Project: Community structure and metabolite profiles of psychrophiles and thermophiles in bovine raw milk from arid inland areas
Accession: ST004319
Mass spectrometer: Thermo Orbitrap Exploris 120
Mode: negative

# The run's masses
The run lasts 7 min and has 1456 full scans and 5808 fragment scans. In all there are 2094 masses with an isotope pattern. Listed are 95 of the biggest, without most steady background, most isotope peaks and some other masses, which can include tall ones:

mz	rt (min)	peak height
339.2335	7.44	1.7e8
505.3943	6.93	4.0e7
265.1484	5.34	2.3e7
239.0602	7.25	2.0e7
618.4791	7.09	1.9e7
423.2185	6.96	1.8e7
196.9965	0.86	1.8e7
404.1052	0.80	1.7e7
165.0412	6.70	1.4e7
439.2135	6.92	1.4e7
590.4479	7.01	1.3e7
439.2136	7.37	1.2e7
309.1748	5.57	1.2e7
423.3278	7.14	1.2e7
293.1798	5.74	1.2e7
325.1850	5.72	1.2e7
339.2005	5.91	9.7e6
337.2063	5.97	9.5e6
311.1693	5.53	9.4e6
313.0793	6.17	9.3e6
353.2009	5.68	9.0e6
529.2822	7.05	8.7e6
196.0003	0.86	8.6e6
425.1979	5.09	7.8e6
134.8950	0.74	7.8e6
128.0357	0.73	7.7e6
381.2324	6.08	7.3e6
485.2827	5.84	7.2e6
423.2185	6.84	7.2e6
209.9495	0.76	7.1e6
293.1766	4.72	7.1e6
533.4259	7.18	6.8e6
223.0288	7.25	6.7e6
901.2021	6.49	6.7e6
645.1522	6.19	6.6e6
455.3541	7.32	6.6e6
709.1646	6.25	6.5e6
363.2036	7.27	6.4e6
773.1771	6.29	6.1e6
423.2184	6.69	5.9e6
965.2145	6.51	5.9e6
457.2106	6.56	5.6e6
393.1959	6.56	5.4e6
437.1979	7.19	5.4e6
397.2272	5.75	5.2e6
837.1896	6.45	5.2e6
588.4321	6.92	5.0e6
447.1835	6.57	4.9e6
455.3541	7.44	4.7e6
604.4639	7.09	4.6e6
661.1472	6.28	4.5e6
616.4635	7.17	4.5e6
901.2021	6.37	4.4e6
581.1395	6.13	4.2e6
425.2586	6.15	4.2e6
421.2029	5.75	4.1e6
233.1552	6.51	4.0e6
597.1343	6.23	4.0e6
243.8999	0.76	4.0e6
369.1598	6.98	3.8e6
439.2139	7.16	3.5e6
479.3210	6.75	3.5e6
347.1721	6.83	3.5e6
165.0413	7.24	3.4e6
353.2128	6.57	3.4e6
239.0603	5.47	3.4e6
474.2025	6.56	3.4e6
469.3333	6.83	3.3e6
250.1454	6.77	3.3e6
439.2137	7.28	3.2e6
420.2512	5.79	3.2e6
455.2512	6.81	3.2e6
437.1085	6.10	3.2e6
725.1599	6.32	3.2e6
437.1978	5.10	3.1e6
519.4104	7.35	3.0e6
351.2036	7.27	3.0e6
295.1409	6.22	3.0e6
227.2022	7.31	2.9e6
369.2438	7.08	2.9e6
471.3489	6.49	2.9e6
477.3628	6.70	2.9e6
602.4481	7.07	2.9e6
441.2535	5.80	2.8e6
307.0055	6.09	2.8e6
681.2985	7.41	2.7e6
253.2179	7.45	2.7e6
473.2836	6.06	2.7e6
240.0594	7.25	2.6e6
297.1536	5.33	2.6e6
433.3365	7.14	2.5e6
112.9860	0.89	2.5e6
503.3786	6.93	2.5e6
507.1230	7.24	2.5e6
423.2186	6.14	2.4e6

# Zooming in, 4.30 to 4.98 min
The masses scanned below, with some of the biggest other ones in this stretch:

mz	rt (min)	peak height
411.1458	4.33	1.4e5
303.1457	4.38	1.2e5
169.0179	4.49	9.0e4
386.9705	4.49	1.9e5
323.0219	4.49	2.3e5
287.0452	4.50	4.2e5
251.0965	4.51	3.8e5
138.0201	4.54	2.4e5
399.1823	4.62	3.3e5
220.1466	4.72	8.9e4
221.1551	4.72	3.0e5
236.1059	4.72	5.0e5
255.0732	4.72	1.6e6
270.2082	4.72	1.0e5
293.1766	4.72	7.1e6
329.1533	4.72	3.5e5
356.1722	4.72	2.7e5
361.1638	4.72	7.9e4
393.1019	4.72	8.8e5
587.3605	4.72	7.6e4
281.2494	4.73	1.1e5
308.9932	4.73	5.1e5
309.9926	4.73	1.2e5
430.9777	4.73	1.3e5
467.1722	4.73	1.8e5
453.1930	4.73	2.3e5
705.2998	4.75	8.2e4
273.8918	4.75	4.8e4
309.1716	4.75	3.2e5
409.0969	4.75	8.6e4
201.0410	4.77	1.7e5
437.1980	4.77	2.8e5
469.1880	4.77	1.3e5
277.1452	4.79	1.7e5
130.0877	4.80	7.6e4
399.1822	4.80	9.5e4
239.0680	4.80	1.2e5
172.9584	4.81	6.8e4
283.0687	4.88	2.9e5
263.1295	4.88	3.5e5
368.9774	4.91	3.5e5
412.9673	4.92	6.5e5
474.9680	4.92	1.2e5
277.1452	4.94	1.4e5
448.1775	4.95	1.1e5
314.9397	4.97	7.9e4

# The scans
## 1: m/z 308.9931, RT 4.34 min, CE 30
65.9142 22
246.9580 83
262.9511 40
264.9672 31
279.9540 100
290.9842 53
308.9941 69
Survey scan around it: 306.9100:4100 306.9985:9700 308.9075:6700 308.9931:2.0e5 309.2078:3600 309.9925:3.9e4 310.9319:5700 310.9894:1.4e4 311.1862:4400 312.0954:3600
Likely inorganic or metal-containing ion. Estimated probability 0.80.

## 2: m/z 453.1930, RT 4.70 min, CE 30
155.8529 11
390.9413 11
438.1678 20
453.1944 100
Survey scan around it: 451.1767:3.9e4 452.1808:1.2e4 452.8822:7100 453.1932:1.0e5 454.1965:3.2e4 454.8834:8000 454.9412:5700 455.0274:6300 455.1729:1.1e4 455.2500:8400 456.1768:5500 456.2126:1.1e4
Ion C26H29O7-, likely [M-H]- of C26H30O7; structure open.

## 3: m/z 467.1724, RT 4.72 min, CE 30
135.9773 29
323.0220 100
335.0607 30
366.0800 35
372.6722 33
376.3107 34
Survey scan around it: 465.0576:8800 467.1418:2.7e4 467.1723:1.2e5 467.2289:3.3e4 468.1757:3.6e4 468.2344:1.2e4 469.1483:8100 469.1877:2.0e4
Tentative composition C26H27O8-. A better scan would help confirm this. Some main peaks are unassigned, so the spectrum may be mixed.

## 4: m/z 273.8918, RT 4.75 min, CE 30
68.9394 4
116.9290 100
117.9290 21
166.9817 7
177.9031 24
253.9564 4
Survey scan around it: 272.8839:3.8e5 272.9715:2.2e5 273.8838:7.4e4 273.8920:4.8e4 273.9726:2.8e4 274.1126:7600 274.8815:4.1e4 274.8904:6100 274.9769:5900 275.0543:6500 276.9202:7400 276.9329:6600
Likely inorganic or metal-containing ion. Estimated probability 0.80. The spectrum may be mixed.

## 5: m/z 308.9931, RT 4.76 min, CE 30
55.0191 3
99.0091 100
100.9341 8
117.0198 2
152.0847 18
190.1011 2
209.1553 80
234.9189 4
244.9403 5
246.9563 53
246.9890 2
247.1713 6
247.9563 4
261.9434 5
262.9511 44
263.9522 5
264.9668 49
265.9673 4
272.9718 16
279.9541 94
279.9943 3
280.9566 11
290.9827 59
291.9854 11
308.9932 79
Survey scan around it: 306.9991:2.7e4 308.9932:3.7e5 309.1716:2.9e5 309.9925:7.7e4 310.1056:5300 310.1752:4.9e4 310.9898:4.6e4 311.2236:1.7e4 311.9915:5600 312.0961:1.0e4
Likely inorganic or metal-containing ion. Estimated probability 0.80.

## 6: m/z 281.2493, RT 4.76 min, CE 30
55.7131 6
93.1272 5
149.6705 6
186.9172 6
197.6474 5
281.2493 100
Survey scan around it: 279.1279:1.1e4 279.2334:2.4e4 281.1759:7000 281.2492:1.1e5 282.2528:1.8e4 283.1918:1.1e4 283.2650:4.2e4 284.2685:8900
The ion is C18H33O2-. A better scan would help confirm this.

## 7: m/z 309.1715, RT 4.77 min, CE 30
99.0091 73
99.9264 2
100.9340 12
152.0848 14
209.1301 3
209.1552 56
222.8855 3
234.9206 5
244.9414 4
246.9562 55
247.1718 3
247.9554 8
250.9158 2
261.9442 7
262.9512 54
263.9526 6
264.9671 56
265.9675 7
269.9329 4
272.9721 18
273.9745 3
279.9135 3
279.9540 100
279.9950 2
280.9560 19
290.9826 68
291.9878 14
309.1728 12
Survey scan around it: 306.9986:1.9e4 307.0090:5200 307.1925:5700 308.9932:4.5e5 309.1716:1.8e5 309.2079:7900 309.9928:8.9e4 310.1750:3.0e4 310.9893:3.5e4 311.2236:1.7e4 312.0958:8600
Tentative composition C17H25O5-. This spectrum alone may not be enough to confirm it. Some main peaks are unassigned, so the spectrum may be mixed. The spectrum may be mixed.

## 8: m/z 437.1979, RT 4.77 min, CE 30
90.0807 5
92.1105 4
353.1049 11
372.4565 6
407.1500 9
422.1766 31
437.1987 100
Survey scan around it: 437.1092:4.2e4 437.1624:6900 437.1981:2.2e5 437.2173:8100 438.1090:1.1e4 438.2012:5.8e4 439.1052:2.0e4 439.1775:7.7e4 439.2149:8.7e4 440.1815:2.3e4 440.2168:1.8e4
Tentative composition C26H29O6-. Estimated probability 0.88.
Possible structures for C26H30O6 [M-H]- (probability): C=CC(C)(C)c1cc2c(c(O)c1OC)OC1c3cc(CC=C(C)C)c(O)c(O)c3OCC21 26% | COc1cc2oc3cc(C)c(CC=C(C)C)c(O)c3c(=O)c2c(C=CC(C)(C)O)c1OC 5% | C=CC(C)(C)c1cc(C2COc3c(cc4c(c3O)OC(C)(C)C=C4)C2)c(O)c(O)c1OC 4% | none of these 65%
Peak formulas, by exact mass: m/z 353.1049 C20H17O6- (loss of C6H12) | m/z 407.1500 C24H23O6- (loss of C2H6) | m/z 422.1766 C25H26O6-• | m/z 437.1987 C26H29O6- precursor

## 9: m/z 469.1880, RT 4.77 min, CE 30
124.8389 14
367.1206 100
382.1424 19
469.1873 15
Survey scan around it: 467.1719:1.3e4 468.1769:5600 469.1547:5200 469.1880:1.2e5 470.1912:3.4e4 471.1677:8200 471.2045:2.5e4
The ion is C26H29O8-. Estimated probability 0.93.
Peak formulas, by exact mass: m/z 367.1206 C21H19O6- | m/z 382.1424 C22H22O6-• | m/z 469.1873 C26H29O8- precursor

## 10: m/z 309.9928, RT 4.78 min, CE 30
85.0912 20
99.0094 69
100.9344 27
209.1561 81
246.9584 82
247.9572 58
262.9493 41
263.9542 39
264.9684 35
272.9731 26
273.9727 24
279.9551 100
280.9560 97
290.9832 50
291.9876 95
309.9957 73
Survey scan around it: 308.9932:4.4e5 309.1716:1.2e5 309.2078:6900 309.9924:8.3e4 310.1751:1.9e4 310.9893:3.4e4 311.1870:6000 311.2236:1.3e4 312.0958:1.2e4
Likely inorganic or metal-containing ion. Estimated probability 0.65.

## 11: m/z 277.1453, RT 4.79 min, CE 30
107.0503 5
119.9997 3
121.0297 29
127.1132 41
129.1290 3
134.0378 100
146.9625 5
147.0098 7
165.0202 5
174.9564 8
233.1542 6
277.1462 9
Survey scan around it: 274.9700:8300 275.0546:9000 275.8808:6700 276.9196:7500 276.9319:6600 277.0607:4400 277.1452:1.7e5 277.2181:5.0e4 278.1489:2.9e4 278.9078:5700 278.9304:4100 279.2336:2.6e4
Ion C16H21O4-, likely [M-H]- of C16H22O4; structure open. Estimated probability 0.98.
Peak formulas, by exact mass: m/z 107.0503 C7H7O- | m/z 121.0297 C7H5O2- | m/z 127.1132 C8H15O- | m/z 134.0378 C8H6O2-• | m/z 165.0202 C8H5O4- | m/z 233.1542 C15H21O2- (loss of CO2) | m/z 277.1462 C16H21O4- precursor

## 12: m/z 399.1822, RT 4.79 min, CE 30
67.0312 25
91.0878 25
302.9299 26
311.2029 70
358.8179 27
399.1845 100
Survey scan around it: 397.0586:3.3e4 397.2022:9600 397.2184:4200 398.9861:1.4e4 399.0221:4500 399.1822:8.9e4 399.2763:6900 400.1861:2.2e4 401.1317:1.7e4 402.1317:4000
Tentative composition C23H27O6-.

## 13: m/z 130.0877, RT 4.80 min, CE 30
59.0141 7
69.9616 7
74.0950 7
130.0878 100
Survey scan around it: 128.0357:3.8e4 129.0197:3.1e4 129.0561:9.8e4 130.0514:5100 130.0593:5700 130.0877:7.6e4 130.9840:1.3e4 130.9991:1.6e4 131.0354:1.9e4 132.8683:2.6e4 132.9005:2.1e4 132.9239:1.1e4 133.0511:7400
Ion C6H12NO2-, likely [M-H]- of C6H13NO2; structure open.

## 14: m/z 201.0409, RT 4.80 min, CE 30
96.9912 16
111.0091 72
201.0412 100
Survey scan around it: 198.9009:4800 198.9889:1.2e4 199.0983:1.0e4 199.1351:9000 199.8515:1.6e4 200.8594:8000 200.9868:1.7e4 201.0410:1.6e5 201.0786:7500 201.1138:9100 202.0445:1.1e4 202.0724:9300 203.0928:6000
The ion is C8H9O6-. A better scan would help confirm this. Estimated probability 0.95.
Possible structures for C8H10O6 [M-H]- (probability): 2-[2-(2-ethoxy-2-oxoethyl)-3-oxooxiran-2-yl]acetic acid, CCOC(=O)CC1(CC(=O)O)OC1=O 25% | [5-(2-hydroxyethyl)-2-oxo-1,3-dioxol-4-yl]methyl acetate, CC(=O)OCc1oc(=O)oc1CCO 10% | 2-(1,2-dihydroxypropyl)-1,3-dioxepine-4,7-dione, CC(O)C(O)C1OC(=O)C=CC(=O)O1 9% | none of these 56%
Peak formulas, by exact mass: m/z 111.0091 C5H3O3- (loss of C3H6O3) | m/z 201.0412 C8H9O6- precursor

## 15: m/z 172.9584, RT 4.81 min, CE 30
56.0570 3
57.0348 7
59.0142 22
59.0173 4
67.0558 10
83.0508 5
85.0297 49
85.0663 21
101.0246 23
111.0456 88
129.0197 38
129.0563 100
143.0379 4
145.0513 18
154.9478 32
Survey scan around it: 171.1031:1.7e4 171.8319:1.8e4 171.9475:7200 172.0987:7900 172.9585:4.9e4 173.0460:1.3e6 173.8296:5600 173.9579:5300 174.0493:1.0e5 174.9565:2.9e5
Precursor loses H2O to 154.9478. Formula: undetermined. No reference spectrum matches. The spectrum may be mixed.

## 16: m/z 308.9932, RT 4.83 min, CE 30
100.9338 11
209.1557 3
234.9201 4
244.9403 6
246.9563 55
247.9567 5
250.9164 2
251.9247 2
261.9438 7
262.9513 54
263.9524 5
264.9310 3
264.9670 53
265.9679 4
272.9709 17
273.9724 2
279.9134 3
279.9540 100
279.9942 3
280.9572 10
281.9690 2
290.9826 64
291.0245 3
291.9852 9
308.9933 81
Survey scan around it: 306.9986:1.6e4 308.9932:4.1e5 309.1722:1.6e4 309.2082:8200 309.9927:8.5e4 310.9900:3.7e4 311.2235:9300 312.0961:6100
Likely inorganic or metal-containing ion. Estimated probability 0.80.

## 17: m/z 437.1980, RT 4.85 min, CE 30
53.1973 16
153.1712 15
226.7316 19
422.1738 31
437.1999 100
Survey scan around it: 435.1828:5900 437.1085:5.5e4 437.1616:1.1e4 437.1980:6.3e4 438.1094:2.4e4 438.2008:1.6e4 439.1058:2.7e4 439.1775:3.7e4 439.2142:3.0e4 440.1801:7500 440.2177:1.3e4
Tentative composition C26H29O6-. A better scan would help confirm this. The spectrum may be mixed.

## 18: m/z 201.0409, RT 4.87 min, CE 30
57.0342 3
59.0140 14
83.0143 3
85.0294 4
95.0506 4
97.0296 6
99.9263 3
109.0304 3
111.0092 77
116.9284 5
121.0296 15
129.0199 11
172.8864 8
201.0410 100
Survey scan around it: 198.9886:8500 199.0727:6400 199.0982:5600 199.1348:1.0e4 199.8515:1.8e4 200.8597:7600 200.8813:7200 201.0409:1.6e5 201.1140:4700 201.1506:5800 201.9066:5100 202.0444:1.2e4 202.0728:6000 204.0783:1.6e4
The ion is C8H9O6-. Estimated probability 1.00.
Peak formulas, by exact mass: m/z 59.0140 C2H3O2- | m/z 85.0294 C4H5O2- | m/z 95.0506 C6H7O- | m/z 97.0296 C5H5O2- | m/z 111.0092 C5H3O3- (loss of C3H6O3) | m/z 121.0296 C7H5O2- (loss of CH4O4) | m/z 129.0199 C5H5O4- (loss of C3H4O2) | m/z 201.0410 C8H9O6- precursor

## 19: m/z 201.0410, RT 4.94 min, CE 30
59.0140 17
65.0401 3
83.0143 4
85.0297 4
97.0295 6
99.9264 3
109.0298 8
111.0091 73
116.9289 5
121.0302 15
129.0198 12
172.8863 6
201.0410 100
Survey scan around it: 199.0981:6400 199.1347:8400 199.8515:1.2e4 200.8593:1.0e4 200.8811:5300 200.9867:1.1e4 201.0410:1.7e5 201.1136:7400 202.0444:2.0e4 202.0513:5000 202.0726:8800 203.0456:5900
The ion is C8H9O6-. Estimated probability 1.00.
Peak formulas, by exact mass: m/z 59.0140 C2H3O2- | m/z 83.0143 C4H3O2- | m/z 85.0297 C4H5O2- | m/z 97.0295 C5H5O2- | m/z 109.0298 C6H5O2- (loss of C2H4O4) | m/z 111.0091 C5H3O3- (loss of C3H6O3) | m/z 121.0302 C7H5O2- (loss of CH4O4) | m/z 129.0198 C5H5O4- (loss of C3H4O2) | m/z 201.0410 C8H9O6- precursor

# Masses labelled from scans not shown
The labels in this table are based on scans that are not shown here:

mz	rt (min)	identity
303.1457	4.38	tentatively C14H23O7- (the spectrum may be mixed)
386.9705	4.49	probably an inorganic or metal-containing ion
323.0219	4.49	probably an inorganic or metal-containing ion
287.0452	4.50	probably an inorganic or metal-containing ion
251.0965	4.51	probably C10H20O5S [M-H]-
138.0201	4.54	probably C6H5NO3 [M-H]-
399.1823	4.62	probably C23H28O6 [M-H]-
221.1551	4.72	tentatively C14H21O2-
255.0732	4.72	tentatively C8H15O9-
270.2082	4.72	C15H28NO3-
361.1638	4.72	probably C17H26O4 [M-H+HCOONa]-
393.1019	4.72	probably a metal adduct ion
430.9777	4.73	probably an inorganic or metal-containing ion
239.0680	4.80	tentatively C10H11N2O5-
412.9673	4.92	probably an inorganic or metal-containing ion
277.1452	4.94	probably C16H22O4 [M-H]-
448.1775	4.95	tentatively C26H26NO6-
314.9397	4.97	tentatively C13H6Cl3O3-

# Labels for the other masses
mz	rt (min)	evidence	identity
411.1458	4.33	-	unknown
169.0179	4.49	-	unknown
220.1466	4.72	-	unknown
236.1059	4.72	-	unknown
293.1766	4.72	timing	probably [M-H]- of the molecule that gives 361.1638 (C17H26O4)
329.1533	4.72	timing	probably [M+Cl]- of the molecule that gives 361.1638 (C17H26O4)
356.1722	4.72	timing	probably [M+NO3]- of the molecule that gives 361.1638 (C17H26O4)
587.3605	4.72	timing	probably [2M-H]- of the molecule that gives 361.1638 (C17H26O4)
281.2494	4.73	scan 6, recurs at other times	probably C18H33O2- (perhaps background, or a peak's tail)
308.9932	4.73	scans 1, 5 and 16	probably an inorganic or metal-containing ion
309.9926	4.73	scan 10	probably an inorganic or metal-containing ion
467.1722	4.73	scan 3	tentatively C26H27O8- (the spectrum may be mixed)
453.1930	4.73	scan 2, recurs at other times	probably C26H30O7 [M-H]- (perhaps background, or a peak's tail)
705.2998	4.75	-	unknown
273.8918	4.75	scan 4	probably an inorganic or metal-containing ion
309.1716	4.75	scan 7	tentatively C17H25O5- (the spectrum may be mixed)
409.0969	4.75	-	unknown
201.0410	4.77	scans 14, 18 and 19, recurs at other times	probably C8H9O6- (perhaps background, or a peak's tail)
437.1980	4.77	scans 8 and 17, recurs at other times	tentatively C26H29O6- (perhaps background, or a peak's tail)
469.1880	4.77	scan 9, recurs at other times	C26H29O8- (perhaps background, or a peak's tail)
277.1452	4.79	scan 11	probably C16H22O4 [M-H]-
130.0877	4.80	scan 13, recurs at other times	probably C6H13NO2 [M-H]- (perhaps background, or a peak's tail)
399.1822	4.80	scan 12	tentatively C23H27O6-
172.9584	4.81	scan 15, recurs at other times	unknown (perhaps background, or a peak's tail)
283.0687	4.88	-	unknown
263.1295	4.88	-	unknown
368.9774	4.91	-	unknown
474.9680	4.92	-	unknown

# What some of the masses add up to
- At 4.72 min, 5 masses probably come from one molecule, C17H26O4: 361.1638 [M-H+HCOONa]-, 293.1766 [M-H]-, 329.1533 [M+Cl]-, 356.1722 [M+NO3]- and 587.3605 [2M-H]-.